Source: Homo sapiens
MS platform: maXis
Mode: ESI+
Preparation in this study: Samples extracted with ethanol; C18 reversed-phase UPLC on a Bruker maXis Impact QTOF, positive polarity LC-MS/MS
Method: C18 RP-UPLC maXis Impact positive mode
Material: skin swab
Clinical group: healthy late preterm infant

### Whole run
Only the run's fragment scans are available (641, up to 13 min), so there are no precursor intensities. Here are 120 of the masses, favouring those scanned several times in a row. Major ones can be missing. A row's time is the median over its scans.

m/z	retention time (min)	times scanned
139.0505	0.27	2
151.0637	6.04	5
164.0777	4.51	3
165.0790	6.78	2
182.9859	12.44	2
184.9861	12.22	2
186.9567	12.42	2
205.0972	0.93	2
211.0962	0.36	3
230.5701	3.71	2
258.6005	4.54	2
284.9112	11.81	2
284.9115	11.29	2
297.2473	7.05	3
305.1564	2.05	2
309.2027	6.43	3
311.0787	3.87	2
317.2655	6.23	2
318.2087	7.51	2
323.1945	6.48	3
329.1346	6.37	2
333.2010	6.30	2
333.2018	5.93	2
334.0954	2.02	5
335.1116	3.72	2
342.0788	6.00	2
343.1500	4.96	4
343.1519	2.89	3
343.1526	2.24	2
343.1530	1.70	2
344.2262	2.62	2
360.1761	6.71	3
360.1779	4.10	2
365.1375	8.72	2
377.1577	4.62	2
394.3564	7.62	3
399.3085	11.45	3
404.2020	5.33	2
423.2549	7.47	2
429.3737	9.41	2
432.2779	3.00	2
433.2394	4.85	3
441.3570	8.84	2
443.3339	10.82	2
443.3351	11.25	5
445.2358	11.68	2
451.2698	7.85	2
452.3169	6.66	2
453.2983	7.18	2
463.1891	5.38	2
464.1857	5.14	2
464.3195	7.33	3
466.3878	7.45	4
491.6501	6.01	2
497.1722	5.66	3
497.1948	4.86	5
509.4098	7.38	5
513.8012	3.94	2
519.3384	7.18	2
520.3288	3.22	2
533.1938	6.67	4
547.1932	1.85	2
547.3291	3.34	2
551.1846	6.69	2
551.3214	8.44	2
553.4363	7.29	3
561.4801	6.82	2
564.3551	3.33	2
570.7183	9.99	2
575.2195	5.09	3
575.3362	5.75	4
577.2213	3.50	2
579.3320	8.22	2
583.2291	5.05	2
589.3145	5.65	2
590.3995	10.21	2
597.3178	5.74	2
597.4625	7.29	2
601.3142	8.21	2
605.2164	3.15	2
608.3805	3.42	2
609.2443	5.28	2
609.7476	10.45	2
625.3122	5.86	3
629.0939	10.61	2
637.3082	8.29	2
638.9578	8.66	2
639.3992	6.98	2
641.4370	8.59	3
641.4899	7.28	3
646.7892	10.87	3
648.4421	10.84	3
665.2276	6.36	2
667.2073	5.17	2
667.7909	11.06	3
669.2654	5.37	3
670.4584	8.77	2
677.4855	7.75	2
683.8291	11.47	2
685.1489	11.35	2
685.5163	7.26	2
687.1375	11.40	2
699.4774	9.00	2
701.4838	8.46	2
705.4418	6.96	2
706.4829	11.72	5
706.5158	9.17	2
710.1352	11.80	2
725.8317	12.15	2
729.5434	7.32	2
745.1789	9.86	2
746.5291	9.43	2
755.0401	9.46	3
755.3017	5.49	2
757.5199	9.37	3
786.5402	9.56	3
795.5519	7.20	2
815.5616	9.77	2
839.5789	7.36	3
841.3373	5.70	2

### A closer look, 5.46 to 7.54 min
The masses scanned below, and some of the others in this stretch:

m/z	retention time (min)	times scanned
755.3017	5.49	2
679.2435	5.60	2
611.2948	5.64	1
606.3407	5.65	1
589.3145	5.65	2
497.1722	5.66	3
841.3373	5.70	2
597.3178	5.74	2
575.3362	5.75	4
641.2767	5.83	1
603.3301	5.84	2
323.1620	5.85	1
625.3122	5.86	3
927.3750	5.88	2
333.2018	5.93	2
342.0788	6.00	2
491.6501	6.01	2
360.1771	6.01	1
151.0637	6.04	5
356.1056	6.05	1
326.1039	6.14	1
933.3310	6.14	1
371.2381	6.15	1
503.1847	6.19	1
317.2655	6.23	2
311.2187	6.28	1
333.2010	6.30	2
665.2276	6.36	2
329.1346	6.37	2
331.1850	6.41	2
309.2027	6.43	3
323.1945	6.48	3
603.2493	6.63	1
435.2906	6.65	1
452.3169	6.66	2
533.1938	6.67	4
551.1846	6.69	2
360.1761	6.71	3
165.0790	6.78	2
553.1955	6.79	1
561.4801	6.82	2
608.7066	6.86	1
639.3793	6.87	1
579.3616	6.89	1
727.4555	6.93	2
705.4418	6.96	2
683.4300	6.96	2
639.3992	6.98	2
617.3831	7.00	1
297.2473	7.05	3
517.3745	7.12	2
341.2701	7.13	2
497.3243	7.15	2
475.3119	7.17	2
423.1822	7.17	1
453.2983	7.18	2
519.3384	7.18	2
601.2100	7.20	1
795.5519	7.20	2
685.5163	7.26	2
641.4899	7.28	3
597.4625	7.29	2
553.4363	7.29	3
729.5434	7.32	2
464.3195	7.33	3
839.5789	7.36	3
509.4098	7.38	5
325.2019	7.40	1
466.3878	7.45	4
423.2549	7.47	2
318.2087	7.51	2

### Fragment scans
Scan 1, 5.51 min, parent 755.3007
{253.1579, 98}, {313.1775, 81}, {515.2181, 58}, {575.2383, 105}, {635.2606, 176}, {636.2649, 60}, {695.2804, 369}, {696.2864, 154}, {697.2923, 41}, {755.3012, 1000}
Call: Neutral losses: C2H4O2 to 695.2804, C6H12O6 to 575.2383. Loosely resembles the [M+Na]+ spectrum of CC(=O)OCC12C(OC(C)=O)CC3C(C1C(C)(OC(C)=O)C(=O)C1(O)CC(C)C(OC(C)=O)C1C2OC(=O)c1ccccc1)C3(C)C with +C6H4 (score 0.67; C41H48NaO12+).

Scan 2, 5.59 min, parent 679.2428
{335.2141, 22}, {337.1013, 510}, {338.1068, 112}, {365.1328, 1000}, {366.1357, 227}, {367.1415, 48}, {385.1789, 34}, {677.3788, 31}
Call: Ranked ion formulas (unconfirmed): C36H39O13+ 0.12.

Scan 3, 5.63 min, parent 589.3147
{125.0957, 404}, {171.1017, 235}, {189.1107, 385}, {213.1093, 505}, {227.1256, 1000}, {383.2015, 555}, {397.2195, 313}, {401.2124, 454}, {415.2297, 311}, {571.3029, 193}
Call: Neutral losses: H2O to 571.3029. Ranked ion formulas (unconfirmed): C31H45N2O9+ 0.15.

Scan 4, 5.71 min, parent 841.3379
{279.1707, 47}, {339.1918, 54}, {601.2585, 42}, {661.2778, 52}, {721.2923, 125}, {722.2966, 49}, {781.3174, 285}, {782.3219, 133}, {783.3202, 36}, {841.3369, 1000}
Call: Neutral losses: C2H4O2 to 781.3174, C6H12O6 to 661.2778.

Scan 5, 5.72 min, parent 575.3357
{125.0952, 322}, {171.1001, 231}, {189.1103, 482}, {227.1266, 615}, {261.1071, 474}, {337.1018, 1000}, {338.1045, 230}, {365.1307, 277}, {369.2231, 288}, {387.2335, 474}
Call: Tentative composition C29H51O11+. Much of the strong signal is not assigned to this ion.

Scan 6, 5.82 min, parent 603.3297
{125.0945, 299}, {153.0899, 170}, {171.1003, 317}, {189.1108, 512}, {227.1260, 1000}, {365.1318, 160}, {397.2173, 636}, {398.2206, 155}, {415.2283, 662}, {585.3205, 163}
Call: Neutral losses: H2O to 585.3205. Tentative composition C30H49O12+. What was isolated is the M+2 isotope of that ion. (p = 0.59)

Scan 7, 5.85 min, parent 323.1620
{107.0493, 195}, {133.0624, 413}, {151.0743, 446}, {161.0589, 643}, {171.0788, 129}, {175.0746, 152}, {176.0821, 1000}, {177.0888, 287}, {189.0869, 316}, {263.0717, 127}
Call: Tentative composition C21H23O3+. This scan alone may not settle the call. (p = 0.87)

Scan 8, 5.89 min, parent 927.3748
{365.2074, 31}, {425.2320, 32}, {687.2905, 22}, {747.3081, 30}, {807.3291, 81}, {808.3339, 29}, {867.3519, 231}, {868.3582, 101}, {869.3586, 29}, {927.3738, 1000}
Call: Neutral losses: C2H4O2 to 867.3519, C6H12O6 to 747.3081.

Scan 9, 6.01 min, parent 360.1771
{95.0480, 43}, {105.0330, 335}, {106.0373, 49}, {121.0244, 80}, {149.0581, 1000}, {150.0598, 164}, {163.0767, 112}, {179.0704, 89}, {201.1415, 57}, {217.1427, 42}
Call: The ion is C20H26NO5+. This scan alone may not settle the call. (p = 0.92)

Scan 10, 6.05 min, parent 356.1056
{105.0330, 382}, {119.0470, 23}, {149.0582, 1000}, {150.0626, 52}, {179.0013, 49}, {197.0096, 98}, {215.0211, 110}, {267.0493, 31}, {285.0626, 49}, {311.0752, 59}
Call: Ranked ion formulas (unconfirmed): C12H19N3NaO8+ 0.21.

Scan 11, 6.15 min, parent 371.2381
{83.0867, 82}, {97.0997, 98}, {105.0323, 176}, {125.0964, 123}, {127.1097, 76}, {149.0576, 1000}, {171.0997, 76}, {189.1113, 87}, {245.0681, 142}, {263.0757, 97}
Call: Fragments with one fitting formula: 97.0997 C7H13+, 83.0867 C6H11+.

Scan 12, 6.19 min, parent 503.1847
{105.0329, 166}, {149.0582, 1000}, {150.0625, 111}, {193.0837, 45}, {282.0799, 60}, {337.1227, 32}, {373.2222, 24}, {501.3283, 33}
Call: Ranked ion formulas (unconfirmed): C25H31N2O7S+ 0.14.

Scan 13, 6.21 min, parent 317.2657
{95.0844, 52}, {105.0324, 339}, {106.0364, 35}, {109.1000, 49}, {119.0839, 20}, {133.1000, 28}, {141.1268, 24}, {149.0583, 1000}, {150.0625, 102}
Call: The ion is C18H37O4+. This scan alone may not settle the call.

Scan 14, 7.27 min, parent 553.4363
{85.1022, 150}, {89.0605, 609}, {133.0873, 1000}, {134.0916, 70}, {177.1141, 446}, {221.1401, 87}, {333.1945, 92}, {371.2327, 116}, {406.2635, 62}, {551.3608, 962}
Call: Likely formula C29H60O9 ([M+H]+, ion C29H61O9+). (p = 0.87). Class: Organooxygen compounds. This scan alone may not settle the call.
Candidates for C29H60O9 [M+H]+, with the chance of each:
  CCCCCCCCCCCCCOCCOCCOCCOCCOCCOCCOCCOCCO 0.19
  none of these 0.81

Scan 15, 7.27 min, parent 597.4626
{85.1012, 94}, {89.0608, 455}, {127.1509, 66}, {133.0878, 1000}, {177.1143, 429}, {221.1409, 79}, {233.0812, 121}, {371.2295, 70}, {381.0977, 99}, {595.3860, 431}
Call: Likely formula C31H64O10 ([M+H]+, ion C31H65O10+). (p = 0.85). Class: Organooxygen compounds. This scan alone may not settle the call.
Candidates for C31H64O10 [M+H]+, with the chance of each:
  CCCCCCCCCCCCCOCCOCCOCCOCCOCCOCCOCCOCCOCCO 0.21
  CC(C)CCCCCCCCCCOCCOCCOCCOCCOCCOCCOCCOCCOCCO 0.03
  CCCCCCCCCCC(C)COCCOCCOCCOCCOCCOCCOCCOCCOCCO 0.03
  none of these 0.73

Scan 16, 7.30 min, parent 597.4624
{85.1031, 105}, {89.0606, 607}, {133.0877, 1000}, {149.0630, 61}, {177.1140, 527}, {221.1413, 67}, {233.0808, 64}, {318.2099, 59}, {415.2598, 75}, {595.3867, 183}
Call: Likely formula C31H64O10 ([M+H]+, ion C31H65O10+). (p = 0.88). Class: Organooxygen compounds. This scan alone may not settle the call.
Candidates for C31H64O10 [M+H]+, with the chance of each:
  CCCCCCCCCCCCCOCCOCCOCCOCCOCCOCCOCCOCCOCCO 0.21
  CC(C)CCCCCCCCCCOCCOCCOCCOCCOCCOCCOCCOCCOCCO 0.03
  CCCCCCCCCCC(C)COCCOCCOCCOCCOCCOCCOCCOCCOCCO 0.03
  none of these 0.73

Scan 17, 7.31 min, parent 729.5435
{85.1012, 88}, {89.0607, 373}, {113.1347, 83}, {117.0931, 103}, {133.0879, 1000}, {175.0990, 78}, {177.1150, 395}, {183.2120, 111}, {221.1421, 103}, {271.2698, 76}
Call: Tentative composition C37H77O13+. This ion alone may not settle the call. (p = 0.84)

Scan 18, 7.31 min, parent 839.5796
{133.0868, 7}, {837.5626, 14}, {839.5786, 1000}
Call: Tentative composition C41H84NaO15+. This scan alone may not settle the call.

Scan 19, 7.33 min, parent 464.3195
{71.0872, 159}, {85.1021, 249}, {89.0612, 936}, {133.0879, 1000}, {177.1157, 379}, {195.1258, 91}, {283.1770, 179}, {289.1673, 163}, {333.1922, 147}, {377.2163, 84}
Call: Fragments with one fitting formula: 89.0612 C4H9O2+, 85.1021 C6H13+, 71.0872 C5H11+. Commonly read as 89.0612 (polyethylene glycol unit), though other structures fit.

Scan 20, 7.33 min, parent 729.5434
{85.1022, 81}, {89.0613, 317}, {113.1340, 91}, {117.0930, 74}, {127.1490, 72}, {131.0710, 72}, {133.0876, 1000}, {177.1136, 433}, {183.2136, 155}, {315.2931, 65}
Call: Tentatively CCCCCCCCCCCCCOCCOCCOCCOCCOCCOCCOCCOCCOCCOCCOCCOCCO or a related isomer (C37H76O13, [M+H]+). (p = 0.51). Class: Organooxygen compounds.
Candidates for C37H76O13 [M+H]+, with the chance of each:
  CCCCCCCCCCCCCOCCOCCOCCOCCOCCOCCOCCOCCOCCOCCOCCOCCO 0.36
  CC(C)CCCCCCCCCCOCCOCCOCCOCCOCCOCCOCCOCCOCCOCCOCCOCCO 0.06
  CCCCCCC(CCCCC)COCCOCCOCCOCCOCCOCCOCCOCCOCCOCCOCCOCCO 0.05
  CCCCCCCC(CCCCC)OCCOCCOCCOCCOCCOCCOCCOCCOCCOCCOCCOCCO 0.04
  none of these 0.49

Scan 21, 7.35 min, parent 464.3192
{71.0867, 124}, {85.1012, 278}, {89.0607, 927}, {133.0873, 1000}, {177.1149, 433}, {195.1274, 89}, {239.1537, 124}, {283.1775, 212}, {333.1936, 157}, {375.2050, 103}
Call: Fragments with one fitting formula: 89.0607 C4H9O2+, 85.1012 C6H13+, 71.0867 C5H11+. Commonly read as 89.0607 (polyethylene glycol unit), though other structures fit.

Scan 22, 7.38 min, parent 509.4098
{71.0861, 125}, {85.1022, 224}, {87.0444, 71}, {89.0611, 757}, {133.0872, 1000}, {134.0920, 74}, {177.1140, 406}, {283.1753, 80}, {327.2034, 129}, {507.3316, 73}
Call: Likely formula C27H56O8 ([M+H]+, ion C27H57O8+). This scan alone may not settle the call. (p = 0.80).
Candidates for C27H56O8 [M+H]+, with the chance of each:
  CCCCCCCCCCCCCOCCOCCOCCOCCOCCOCCOCCO 0.09
  CC(C)CCCCCCCCCCOCCOCCOCCOCCOCCOCCOCCO 0.07
  none of these 0.84

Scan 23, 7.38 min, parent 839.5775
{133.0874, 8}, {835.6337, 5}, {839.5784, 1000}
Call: Tentative composition C41H84NaO15+. This scan alone may not settle the call. (p = 0.70).
Candidates for C41H84O15 [M+Na]+, with the chance of each:
  CCCCCCCCCCCCCOCCOCCOCCOCCOCCOCCOCCOCCOCCOCCOCCOCCOCCOCCO 0.29
  CC(C)CCCCCCCCCCOCCOCCOCCOCCOCCOCCOCCOCCOCCOCCOCCOCCOCCOCCO 0.03
  none of these 0.68

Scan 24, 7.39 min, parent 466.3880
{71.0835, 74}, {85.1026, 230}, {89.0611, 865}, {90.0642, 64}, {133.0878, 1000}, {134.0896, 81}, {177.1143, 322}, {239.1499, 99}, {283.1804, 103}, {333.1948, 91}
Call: Fragments with one fitting formula: 89.0611 C4H9O2+, 85.1026 C6H13+. Commonly read as 89.0611 (polyethylene glycol unit), though other structures fit.

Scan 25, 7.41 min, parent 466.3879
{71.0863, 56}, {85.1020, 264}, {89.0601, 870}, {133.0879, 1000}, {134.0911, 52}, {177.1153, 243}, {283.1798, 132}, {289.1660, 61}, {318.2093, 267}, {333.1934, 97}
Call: Fragments with one fitting formula: 89.0601 C4H9O2+, 85.1020 C6H13+, 71.0863 C5H11+. Commonly read as 89.0601 (polyethylene glycol unit), though other structures fit.

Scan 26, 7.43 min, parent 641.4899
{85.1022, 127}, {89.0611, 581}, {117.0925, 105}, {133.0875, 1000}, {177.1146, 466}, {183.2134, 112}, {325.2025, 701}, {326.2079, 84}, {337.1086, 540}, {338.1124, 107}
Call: Likely formula C33H68O11 ([M+H]+, ion C33H69O11+). (p = 0.86). Class: Organooxygen compounds. This scan alone may not settle the call.
Candidates for C33H68O11 [M+H]+, with the chance of each:
  C13-Alcohol-10-ethoxylate, CCCCCCCCCCCCCOCCOCCOCCOCCOCCOCCOCCOCCOCCOCCO 0.27
  none of these 0.73

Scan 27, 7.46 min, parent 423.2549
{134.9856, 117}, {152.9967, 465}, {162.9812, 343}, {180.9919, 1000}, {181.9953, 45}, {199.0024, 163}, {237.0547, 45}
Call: [M+H]+ of C20H39O7P; best candidate, uncertain: dibutyl 2-dibutoxyphosphorylbutanedioate, CCCCOC(=O)CC(C(=O)OCCCC)P(=O)(OCCCC)OCCCC. This scan alone may not settle the call. (p = 0.54).
Candidates for C20H39O7P [M+H]+, with the chance of each:
  dibutyl 2-dibutoxyphosphorylbutanedioate, CCCCOC(=O)CC(C(=O)OCCCC)P(=O)(OCCCC)OCCCC 0.54
  none of these 0.46

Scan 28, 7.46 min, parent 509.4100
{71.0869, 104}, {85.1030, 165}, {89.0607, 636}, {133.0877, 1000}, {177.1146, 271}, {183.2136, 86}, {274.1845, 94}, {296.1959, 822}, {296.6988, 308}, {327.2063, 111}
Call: Likely formula C27H56O8 ([M+H]+, ion C27H57O8+). (p = 0.84). Class: Organooxygen compounds. This scan alone may not settle the call.
Candidates for C27H56O8 [M+H]+, with the chance of each:
  CCCCCCCCCCCCCOCCOCCOCCOCCOCCOCCOCCO 0.10
  CC(C)CCCCCCCCCCOCCOCCOCCOCCOCCOCCOCCO 0.08
  none of these 0.82

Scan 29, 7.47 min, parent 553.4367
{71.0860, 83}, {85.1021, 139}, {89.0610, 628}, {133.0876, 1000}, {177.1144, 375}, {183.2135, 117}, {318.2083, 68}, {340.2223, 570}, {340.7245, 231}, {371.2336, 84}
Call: Likely formula C29H60O9 ([M+H]+, ion C29H61O9+). (p = 0.84). Class: Organooxygen compounds. This scan alone may not settle the call.
Candidates for C29H60O9 [M+H]+, with the chance of each:
  CCCCCCCCCCCCCOCCOCCOCCOCCOCCOCCOCCOCCO 0.19
  none of these 0.81

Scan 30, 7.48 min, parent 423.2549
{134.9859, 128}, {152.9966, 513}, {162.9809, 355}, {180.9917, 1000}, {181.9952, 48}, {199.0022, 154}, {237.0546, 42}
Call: [M+H]+ of C20H39O7P; best candidate, uncertain: dibutyl 2-dibutoxyphosphorylbutanedioate, CCCCOC(=O)CC(C(=O)OCCCC)P(=O)(OCCCC)OCCCC. This scan alone may not settle the call. (p = 0.52).
Candidates for C20H39O7P [M+H]+, with the chance of each:
  dibutyl 2-dibutoxyphosphorylbutanedioate, CCCCOC(=O)CC(C(=O)OCCCC)P(=O)(OCCCC)OCCCC 0.52
  none of these 0.48

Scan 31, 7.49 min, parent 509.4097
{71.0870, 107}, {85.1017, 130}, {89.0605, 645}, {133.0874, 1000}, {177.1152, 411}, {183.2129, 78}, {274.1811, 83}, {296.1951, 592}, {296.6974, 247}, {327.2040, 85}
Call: Likely formula C27H56O8 ([M+H]+, ion C27H57O8+). (p = 0.84). Class: Organooxygen compounds. This scan alone may not settle the call.
Candidates for C27H56O8 [M+H]+, with the chance of each:
  CCCCCCCCCCCCCOCCOCCOCCOCCOCCOCCOCCO 0.10
  CC(C)CCCCCCCCCCOCCOCCOCCOCCOCCOCCOCCO 0.08
  none of these 0.82

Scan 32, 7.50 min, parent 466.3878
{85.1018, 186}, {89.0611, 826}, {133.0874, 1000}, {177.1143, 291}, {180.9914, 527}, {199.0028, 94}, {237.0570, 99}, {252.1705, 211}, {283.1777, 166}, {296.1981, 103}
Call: Fragments with one fitting formula: 89.0611 C4H9O2+, 85.1018 C6H13+. Commonly read as 89.0611 (polyethylene glycol unit), though other structures fit.

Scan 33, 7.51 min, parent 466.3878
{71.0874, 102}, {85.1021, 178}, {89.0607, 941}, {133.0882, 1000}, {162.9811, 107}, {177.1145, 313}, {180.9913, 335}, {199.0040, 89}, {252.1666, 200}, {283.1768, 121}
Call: Fragments with one fitting formula: 89.0607 C4H9O2+, 85.1021 C6H13+, 71.0874 C5H11+. Commonly read as 89.0607 (polyethylene glycol unit), though other structures fit.

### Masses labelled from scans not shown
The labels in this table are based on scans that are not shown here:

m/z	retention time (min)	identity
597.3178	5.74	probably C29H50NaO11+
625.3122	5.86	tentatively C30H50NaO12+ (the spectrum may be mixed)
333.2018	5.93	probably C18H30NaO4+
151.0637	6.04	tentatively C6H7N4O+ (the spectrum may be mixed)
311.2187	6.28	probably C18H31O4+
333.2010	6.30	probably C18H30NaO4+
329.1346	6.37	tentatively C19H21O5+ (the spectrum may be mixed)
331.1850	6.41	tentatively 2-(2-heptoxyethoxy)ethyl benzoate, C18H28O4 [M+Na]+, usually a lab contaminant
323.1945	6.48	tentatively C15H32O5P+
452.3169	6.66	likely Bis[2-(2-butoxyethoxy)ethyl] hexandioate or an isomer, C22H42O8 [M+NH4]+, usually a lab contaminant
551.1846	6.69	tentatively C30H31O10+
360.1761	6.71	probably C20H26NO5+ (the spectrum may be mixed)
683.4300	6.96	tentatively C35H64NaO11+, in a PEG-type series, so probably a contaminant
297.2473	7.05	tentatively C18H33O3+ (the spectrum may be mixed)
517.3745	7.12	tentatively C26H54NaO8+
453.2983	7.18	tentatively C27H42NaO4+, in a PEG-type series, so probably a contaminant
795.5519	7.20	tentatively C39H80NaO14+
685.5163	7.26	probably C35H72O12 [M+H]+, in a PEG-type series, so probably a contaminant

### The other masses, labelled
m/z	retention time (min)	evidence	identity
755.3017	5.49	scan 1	no label
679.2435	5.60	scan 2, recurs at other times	no label (perhaps background, or a peak's tail)
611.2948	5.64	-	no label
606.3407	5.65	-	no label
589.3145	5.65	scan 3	no label
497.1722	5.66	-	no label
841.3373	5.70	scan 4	no label
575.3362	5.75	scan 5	tentatively C29H51O11+ (the spectrum may be mixed)
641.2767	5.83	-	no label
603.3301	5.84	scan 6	perhaps an isotope peak of C30H49O12+
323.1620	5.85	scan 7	tentatively C21H23O3+
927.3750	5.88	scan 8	no label
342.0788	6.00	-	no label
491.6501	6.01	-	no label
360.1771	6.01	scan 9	probably C20H26NO5+
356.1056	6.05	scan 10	no label
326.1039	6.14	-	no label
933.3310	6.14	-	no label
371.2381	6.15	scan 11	no label
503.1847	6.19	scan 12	no label
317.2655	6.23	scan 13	probably C18H37O4+
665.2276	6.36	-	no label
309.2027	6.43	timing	probably [M+H]+ of the molecule that gives 331.1850 (tentatively 2-(2-heptoxyethoxy)ethyl benzoate), usually a lab contaminant
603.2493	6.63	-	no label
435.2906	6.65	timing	probably [M+H]+ of the molecule that gives 452.3169 (likely Bis[2-(2-butoxyethoxy)ethyl] hexandioate or an isomer), usually a lab contaminant
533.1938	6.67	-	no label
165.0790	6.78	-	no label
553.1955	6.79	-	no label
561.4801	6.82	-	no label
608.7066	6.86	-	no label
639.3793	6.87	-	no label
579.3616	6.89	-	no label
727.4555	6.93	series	probably a PEG-type polymer or detergent, in a series with steps of C2H4O
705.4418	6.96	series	probably a PEG-type polymer or detergent, in a series with steps of C2H4O
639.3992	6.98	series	probably a PEG-type polymer or detergent, in a series with steps of C2H4O
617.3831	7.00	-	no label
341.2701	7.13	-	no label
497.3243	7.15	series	probably a PEG-type polymer or detergent, in a series with steps of C2H4O
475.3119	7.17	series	probably a PEG-type polymer or detergent, in a series with steps of C2H4O
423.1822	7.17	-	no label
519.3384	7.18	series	probably a PEG-type polymer or detergent, in a series with steps of C2H4O
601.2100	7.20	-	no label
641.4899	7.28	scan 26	probably C33H68O11 [M+H]+, in a PEG-type series, so probably a contaminant
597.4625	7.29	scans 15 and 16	probably C31H64O10 [M+H]+, in a PEG-type series, so probably a contaminant
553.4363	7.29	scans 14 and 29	probably C29H60O9 [M+H]+, in a PEG-type series, so probably a contaminant
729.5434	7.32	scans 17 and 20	tentatively CCCCCCCCCCCCCOCCOCCOCCOCCOCCOCCOCCOCCOCCOCCOCCOCCO or an isomer, C37H76O13 [M+H]+, usually a lab contaminant
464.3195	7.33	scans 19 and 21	no label
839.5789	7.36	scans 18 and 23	tentatively C41H84NaO15+
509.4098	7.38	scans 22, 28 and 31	probably C27H56O8 [M+H]+, in a PEG-type series, so probably a contaminant
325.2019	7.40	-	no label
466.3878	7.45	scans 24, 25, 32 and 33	no label
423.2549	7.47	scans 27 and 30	tentatively dibutyl 2-dibutoxyphosphorylbutanedioate, C20H39O7P [M+H]+, usually a lab contaminant
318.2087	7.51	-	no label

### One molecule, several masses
- At 6.41 min, 2 masses probably come from one molecule, tentatively 2-(2-heptoxyethoxy)ethyl benzoate (C18H28O4), usually a lab contaminant: 331.1850 [M+Na]+ and 309.2027 [M+H]+.
- At 6.66 min, 2 masses probably come from one molecule, likely Bis[2-(2-butoxyethoxy)ethyl] hexandioate or an isomer (C22H42O8), usually a lab contaminant: 452.3169 [M+NH4]+ and 435.2906 [M+H]+.